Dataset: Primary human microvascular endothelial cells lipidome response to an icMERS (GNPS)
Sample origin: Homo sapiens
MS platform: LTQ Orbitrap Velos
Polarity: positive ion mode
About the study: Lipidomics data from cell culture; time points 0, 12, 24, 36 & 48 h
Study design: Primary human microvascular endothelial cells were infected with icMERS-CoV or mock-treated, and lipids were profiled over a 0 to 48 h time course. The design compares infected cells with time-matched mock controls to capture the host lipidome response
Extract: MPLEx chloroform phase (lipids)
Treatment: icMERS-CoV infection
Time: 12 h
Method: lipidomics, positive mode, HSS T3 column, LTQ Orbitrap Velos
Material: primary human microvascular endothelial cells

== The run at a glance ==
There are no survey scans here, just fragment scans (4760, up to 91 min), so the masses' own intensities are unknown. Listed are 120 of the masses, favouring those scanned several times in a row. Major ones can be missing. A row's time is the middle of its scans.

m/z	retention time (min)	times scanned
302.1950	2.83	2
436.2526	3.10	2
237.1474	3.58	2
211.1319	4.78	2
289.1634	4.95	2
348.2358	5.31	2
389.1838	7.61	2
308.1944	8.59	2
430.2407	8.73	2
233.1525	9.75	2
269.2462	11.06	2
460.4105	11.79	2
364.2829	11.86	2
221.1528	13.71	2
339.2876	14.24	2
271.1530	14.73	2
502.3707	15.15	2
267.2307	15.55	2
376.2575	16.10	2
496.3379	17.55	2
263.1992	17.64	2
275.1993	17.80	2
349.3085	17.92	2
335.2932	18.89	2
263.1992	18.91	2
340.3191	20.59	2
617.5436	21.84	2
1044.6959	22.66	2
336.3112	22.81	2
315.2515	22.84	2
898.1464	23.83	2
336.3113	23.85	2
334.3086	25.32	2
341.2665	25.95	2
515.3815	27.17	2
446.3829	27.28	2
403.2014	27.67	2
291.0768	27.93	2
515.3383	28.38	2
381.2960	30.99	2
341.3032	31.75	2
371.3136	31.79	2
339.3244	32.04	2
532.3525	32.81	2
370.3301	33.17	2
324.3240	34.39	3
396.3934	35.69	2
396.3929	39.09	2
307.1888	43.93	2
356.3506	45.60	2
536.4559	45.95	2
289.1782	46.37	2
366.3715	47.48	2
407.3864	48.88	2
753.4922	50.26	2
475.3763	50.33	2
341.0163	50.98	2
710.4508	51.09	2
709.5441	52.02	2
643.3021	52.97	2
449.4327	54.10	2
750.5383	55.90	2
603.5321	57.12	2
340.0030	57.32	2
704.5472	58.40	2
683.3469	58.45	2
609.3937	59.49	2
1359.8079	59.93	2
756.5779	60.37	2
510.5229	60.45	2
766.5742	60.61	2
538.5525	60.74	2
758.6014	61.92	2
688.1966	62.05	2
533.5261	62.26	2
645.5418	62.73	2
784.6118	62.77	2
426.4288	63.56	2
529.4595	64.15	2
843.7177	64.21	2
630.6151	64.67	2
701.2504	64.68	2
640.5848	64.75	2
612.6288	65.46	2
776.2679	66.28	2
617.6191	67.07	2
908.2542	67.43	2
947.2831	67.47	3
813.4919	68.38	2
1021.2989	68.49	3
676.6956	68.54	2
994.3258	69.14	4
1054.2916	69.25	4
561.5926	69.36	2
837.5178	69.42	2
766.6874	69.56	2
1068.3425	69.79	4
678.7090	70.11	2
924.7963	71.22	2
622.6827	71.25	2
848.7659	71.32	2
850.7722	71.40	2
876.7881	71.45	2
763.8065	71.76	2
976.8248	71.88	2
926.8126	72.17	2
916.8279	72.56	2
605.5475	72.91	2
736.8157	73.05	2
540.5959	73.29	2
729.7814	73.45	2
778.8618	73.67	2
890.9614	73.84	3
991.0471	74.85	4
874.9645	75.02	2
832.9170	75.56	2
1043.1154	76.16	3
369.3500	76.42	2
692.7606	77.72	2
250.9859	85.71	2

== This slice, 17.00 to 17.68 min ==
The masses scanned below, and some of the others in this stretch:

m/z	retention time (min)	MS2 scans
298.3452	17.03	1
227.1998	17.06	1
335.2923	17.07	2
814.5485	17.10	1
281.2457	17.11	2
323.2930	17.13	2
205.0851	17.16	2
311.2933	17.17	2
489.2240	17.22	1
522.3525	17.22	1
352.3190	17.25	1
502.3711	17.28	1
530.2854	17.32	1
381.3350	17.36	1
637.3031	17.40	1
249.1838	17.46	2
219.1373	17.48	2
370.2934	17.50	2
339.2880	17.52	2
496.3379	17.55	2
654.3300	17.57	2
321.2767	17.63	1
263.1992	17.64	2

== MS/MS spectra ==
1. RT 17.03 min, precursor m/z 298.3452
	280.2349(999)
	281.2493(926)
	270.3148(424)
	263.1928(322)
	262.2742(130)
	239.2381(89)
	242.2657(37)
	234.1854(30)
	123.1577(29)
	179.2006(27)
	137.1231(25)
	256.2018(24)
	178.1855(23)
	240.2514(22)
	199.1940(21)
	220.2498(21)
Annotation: Tentative composition C20H44N+.

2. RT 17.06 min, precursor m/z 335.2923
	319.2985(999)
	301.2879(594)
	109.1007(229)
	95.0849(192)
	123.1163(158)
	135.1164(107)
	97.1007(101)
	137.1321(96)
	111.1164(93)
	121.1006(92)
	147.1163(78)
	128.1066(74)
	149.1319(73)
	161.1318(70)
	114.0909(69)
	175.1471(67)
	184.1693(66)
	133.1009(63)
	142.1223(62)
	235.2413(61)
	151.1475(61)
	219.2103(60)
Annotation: Ion C22H39O2+, likely [M+H]+ of C22H38O2; structure open.

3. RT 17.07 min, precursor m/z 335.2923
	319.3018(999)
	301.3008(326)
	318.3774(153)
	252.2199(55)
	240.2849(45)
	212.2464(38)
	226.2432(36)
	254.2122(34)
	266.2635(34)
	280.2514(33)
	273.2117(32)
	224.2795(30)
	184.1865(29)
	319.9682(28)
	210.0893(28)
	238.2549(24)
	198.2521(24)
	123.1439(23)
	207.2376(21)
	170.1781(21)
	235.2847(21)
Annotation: Tentative composition C22H39O2+. A better scan would help confirm this.

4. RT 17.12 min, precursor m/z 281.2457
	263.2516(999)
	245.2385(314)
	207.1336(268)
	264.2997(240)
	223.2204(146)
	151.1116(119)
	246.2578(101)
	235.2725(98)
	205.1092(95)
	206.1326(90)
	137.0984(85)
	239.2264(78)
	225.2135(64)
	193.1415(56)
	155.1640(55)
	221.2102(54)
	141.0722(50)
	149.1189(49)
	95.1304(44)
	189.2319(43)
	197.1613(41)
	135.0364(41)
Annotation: Ion formula C18H33O2+; adduct and structure open. A better scan would help confirm this. Much of the strong signal is not assigned to this ion.

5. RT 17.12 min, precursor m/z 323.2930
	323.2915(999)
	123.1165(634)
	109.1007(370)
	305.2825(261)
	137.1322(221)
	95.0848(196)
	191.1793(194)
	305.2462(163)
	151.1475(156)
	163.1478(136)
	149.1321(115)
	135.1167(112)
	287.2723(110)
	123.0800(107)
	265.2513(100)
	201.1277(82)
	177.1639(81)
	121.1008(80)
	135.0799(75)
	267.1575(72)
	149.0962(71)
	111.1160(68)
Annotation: Ion formula C21H39O2+; adduct and structure open. Estimated probability 0.99.
Peaks: 323.2915 precursor | 305.2825 C21H37O+ loss of H2O | 287.2723 C21H35+ loss of 2 H2O | 265.2513 C18H33O+ loss of C3H6O | 191.1793 C14H23+ | 177.1639 C13H21+ | 163.1478 C12H19+ | 151.1475 C11H19+ | 149.1321 C11H17+ | 149.0962 C10H13O+ | 137.1322 C10H17+ | 135.1167 C10H15+ | 135.0799 C9H11O+ | 123.1165 C9H15+ | 123.0800 C8H11O+ | 121.1008 C9H13+ | 111.1160 C8H15+ | 109.1007 C8H13+ | 95.0848 C7H11+

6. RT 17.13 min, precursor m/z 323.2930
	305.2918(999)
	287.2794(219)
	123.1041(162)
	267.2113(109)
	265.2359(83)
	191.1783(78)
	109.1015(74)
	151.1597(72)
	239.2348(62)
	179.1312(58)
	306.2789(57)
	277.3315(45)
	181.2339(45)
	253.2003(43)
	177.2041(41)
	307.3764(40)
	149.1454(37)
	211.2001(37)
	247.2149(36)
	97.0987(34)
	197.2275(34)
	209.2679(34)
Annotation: Ion formula C21H39O2+; adduct and structure open. A better scan would help confirm this. Much of the strong signal is not assigned to this ion.

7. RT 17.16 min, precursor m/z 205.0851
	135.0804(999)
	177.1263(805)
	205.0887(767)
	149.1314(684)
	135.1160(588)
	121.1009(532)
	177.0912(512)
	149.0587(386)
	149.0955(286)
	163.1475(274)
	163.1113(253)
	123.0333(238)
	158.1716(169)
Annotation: Tentative composition C12H13O3+.

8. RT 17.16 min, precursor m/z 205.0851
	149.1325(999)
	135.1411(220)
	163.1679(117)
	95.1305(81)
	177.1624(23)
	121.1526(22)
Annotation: Ion formula C12H13O3+; adduct and structure open. A better scan would help confirm this. Much of the strong signal is not assigned to this ion.

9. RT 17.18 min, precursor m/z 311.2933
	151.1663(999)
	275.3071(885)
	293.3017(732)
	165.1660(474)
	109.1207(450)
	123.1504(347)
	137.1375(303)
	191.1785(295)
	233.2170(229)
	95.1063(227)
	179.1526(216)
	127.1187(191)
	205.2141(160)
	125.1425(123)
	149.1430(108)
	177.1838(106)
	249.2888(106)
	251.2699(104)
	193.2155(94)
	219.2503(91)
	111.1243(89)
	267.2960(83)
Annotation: Tentative composition C20H39O2+. Much of the strong signal is not assigned to this ion.

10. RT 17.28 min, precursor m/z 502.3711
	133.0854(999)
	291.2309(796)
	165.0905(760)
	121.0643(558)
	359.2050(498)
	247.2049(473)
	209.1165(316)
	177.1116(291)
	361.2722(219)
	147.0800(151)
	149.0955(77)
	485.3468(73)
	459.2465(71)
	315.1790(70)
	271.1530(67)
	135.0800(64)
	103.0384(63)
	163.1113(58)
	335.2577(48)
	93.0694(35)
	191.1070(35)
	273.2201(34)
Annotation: Tentatively CCCCCCCCCc1ccc(OCCOCCOCCOCCOCCOCCO)cc1 or a related isomer (C27H48O7, [M+NH4]+). Estimated probability 0.51. Class: Benzene and substituted derivatives.
Structure candidates for C27H48O7 [M+NH4]+, most likely first: CCCCCCCCCc1ccc(OCCOCCOCCOCCOCCOCCO)cc1, p=37% | CCCCCCC(C)(C)c1ccc(OCCOCCOCCOCCOCCOCCO)cc1, p=29% | CCC(C)CCC(CC)c1ccc(OCCOCCOCCOCCOCCOCCO)cc1, p=4% | none of these, p=30%
Peaks: 485.3468 C27H49O7+ loss of NH3 | 359.2050 C18H31O7+ | 315.1790 C16H27O6+ | 271.1530 C14H23O5+ | 247.2049 C17H27O+ | 209.1165 C12H17O3+ | 165.0905 C10H13O2+ | 163.1113 C11H15O+ | 149.0955 C10H13O+ | 147.0800 C10H11O+ | 135.0800 C9H11O+ | 121.0643 C8H9O+ | 103.0384 C4H7O3+

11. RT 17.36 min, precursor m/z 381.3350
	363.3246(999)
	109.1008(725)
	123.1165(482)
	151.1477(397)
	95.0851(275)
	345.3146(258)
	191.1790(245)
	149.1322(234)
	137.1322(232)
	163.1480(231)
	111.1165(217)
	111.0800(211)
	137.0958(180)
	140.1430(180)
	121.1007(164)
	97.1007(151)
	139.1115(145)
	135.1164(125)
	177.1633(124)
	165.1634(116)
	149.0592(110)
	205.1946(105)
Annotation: Ion C24H45O3+, likely [M+H]+ of C24H44O3; structure open. Estimated probability 0.81.
Peaks: 363.3246 C24H43O2+ loss of H2O | 345.3146 C24H41O+ loss of 2 H2O | 205.1946 C15H25+ | 191.1790 C14H23+ | 177.1633 C13H21+ | 165.1634 C12H21+ | 163.1480 C12H19+ | 151.1477 C11H19+ | 149.1322 C11H17+ | 139.1115 C9H15O+ | 137.1322 C10H17+ | 137.0958 C9H13O+ | 135.1164 C10H15+ | 123.1165 C9H15+ | 121.1007 C9H13+ | 111.1165 C8H15+ | 111.0800 C7H11O+ | 109.1008 C8H13+ | 97.1007 C7H13+ | 95.0851 C7H11+

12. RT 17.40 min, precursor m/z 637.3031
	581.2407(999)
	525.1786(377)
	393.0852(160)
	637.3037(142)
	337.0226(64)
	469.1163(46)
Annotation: Losses from the precursor: C4H8 to 581.2407. Candidate ion formulas, none certain: C29H49O15+ 0.78; C27H50NaO15+ 0.10. If right, neutral C29H48O15, [M+H]+. Under C29H49O15+: fragment formulas: 581.2407 C25H41O15+, 525.1786 C21H33O15+, 469.1163 C17H25O15+, 393.0852 C11H21O15+. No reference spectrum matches.

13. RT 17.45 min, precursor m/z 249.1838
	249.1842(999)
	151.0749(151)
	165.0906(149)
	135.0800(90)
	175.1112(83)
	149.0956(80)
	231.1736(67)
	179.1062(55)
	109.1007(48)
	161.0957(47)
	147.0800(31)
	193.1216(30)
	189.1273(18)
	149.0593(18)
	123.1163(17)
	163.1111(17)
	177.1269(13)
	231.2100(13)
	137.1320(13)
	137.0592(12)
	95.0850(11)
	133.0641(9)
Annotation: Ion C16H25O2+, likely [M+H]+ of C16H24O2; structure open. Estimated probability 0.95.
Peaks: 249.1842 precursor | 231.1736 C16H23O+ loss of H2O | 193.1216 C12H17O2+ loss of C4H8 | 189.1273 C13H17O+ loss of C3H8O | 179.1062 C11H15O2+ loss of C5H10 | 177.1269 C12H17O+ loss of C4H8O | 175.1112 C12H15O+ loss of C4H10O | 165.0906 C10H13O2+ loss of C6H12 | 163.1111 C11H15O+ loss of C5H10O | 161.0957 C11H13O+ loss of C5H12O | 151.0749 C9H11O2+ loss of C7H14 | 149.0956 C10H13O+ | 149.0593 C9H9O2+ | 147.0800 C10H11O+ | 137.1320 C10H17+ | 137.0592 C8H9O2+ | 135.0800 C9H11O+ | 133.0641 C9H9O+ | 123.1163 C9H15+ | 109.1007 C8H13+ | 95.0850 C7H11+

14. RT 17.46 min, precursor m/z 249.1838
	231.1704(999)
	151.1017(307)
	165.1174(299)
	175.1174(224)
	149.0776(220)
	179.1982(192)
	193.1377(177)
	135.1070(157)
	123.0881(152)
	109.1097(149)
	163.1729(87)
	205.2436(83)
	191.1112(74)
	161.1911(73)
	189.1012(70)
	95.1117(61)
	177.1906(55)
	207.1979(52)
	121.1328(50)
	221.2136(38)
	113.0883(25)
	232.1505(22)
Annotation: Tentative composition C16H25O2+. A better scan would help confirm this. Much of the strong signal is not assigned to this ion.

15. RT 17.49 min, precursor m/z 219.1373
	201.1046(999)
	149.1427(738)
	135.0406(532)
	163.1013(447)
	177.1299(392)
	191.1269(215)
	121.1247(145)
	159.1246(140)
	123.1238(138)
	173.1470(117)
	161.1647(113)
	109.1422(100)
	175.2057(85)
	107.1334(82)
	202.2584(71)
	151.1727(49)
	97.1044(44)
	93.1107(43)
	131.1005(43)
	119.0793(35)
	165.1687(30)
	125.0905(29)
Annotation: Ion formula C14H19O2+; adduct and structure open. A better scan would help confirm this. Much of the strong signal is not assigned to this ion.

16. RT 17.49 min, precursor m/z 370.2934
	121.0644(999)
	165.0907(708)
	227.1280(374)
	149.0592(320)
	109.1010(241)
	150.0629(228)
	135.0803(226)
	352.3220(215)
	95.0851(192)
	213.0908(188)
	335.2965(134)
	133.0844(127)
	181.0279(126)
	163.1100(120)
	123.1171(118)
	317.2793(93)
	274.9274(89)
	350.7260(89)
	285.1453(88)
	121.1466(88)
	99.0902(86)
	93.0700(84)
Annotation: Ion C21H40NO4+, likely [M+NH4]+ of C21H36O4; structure open. Estimated probability 0.80.
Peaks: 227.1280 C12H19O4+ | 165.0907 C10H13O2+ | 149.0592 C9H9O2+ | 135.0803 C9H11O+ | 123.1171 C9H15+ | 121.0644 C8H9O+ | 109.1010 C8H13+ | 95.0851 C7H11+ | 93.0700 C7H9+

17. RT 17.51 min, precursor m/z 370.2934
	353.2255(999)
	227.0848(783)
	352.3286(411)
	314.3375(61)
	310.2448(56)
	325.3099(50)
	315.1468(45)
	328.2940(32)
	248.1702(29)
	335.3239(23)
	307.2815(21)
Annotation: Tentative composition C21H40NO4+. A better scan would help confirm this. Much of the strong signal is not assigned to this ion.

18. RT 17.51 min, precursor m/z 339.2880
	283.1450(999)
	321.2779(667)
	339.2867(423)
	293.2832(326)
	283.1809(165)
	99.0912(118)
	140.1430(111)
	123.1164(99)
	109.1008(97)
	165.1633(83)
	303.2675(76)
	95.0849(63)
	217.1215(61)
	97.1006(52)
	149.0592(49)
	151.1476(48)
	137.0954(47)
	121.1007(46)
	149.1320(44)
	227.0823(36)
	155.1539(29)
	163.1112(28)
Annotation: Ion formula C21H39O3+; adduct and structure open.

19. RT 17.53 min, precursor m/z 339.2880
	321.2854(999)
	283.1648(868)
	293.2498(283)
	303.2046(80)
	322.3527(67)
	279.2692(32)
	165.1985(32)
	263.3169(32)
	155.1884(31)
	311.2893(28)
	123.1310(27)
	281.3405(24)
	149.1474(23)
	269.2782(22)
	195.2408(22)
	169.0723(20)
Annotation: Ion formula C21H39O3+; adduct and structure open. A better scan would help confirm this. Much of the strong signal is not assigned to this ion.

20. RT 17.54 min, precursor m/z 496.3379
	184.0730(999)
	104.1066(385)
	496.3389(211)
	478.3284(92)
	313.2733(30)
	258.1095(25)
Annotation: LPC 16:0, C24H50NO7P, [M+H]+; lysophosphatidylcholine by its class-specific fragments.
Peaks: 496.3389 precursor | 478.3284 C24H49NO6P+ loss of H2O | 184.0730 C5H15NO4P+ | 104.1066 C5H14NO+

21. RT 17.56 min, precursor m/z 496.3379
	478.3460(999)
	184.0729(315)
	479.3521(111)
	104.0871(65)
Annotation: Tentative composition C24H51NO7P+. Much of the strong signal is not assigned to this ion.

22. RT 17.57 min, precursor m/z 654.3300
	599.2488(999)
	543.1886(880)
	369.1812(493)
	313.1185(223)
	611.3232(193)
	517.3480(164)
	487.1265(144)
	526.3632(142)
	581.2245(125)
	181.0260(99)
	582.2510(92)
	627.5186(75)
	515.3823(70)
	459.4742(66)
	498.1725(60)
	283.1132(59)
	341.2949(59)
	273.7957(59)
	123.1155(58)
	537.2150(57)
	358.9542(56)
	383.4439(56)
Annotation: Losses from the precursor: HNCO to 611.3232. Small ions: 123.1155 C9H15+. No confident formula. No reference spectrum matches.

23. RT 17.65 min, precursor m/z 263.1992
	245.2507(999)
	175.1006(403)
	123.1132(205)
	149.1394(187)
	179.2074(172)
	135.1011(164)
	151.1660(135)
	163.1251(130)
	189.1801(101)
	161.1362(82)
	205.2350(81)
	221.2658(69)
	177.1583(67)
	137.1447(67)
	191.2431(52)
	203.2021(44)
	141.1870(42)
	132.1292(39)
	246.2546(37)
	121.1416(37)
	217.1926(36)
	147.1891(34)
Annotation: Ion formula C17H27O2+; adduct and structure open. A better scan would help confirm this. Much of the strong signal is not assigned to this ion.

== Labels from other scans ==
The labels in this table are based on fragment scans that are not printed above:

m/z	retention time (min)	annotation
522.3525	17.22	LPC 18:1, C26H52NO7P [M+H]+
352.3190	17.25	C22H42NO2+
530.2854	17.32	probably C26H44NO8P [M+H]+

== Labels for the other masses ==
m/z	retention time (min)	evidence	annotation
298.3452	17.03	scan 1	tentatively C20H44N+
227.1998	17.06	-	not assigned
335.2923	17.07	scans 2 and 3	probably C22H38O2 [M+H]+
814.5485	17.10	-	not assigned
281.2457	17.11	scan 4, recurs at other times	probably C18H33O2+ (the spectrum may be mixed) (perhaps background, or a peak's tail)
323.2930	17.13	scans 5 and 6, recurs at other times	C21H39O2+ (perhaps background, or a peak's tail)
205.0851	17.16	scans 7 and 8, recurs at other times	tentatively C12H13O3+ (perhaps background, or a peak's tail)
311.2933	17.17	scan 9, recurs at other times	tentatively C20H39O2+ (the spectrum may be mixed) (perhaps background, or a peak's tail)
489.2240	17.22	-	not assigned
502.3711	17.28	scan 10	tentatively CCCCCCCCCc1ccc(OCCOCCOCCOCCOCCOCCO)cc1 or an isomer, C27H48O7 [M+NH4]+, usually a lab contaminant
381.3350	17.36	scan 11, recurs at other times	probably C24H44O3 [M+H]+ (perhaps background, or a peak's tail)
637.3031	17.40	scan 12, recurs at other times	not assigned (perhaps background, or a peak's tail)
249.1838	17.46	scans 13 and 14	probably C16H24O2 [M+H]+
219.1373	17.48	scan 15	probably C14H19O2+ (the spectrum may be mixed)
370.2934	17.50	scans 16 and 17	probably C21H36O4 [M+NH4]+
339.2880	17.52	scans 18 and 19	probably C21H39O3+
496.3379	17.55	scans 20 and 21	LPC 16:0, C24H50NO7P [M+H]+
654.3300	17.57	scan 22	not assigned
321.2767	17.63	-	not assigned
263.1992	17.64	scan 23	probably C17H27O2+ (the spectrum may be mixed)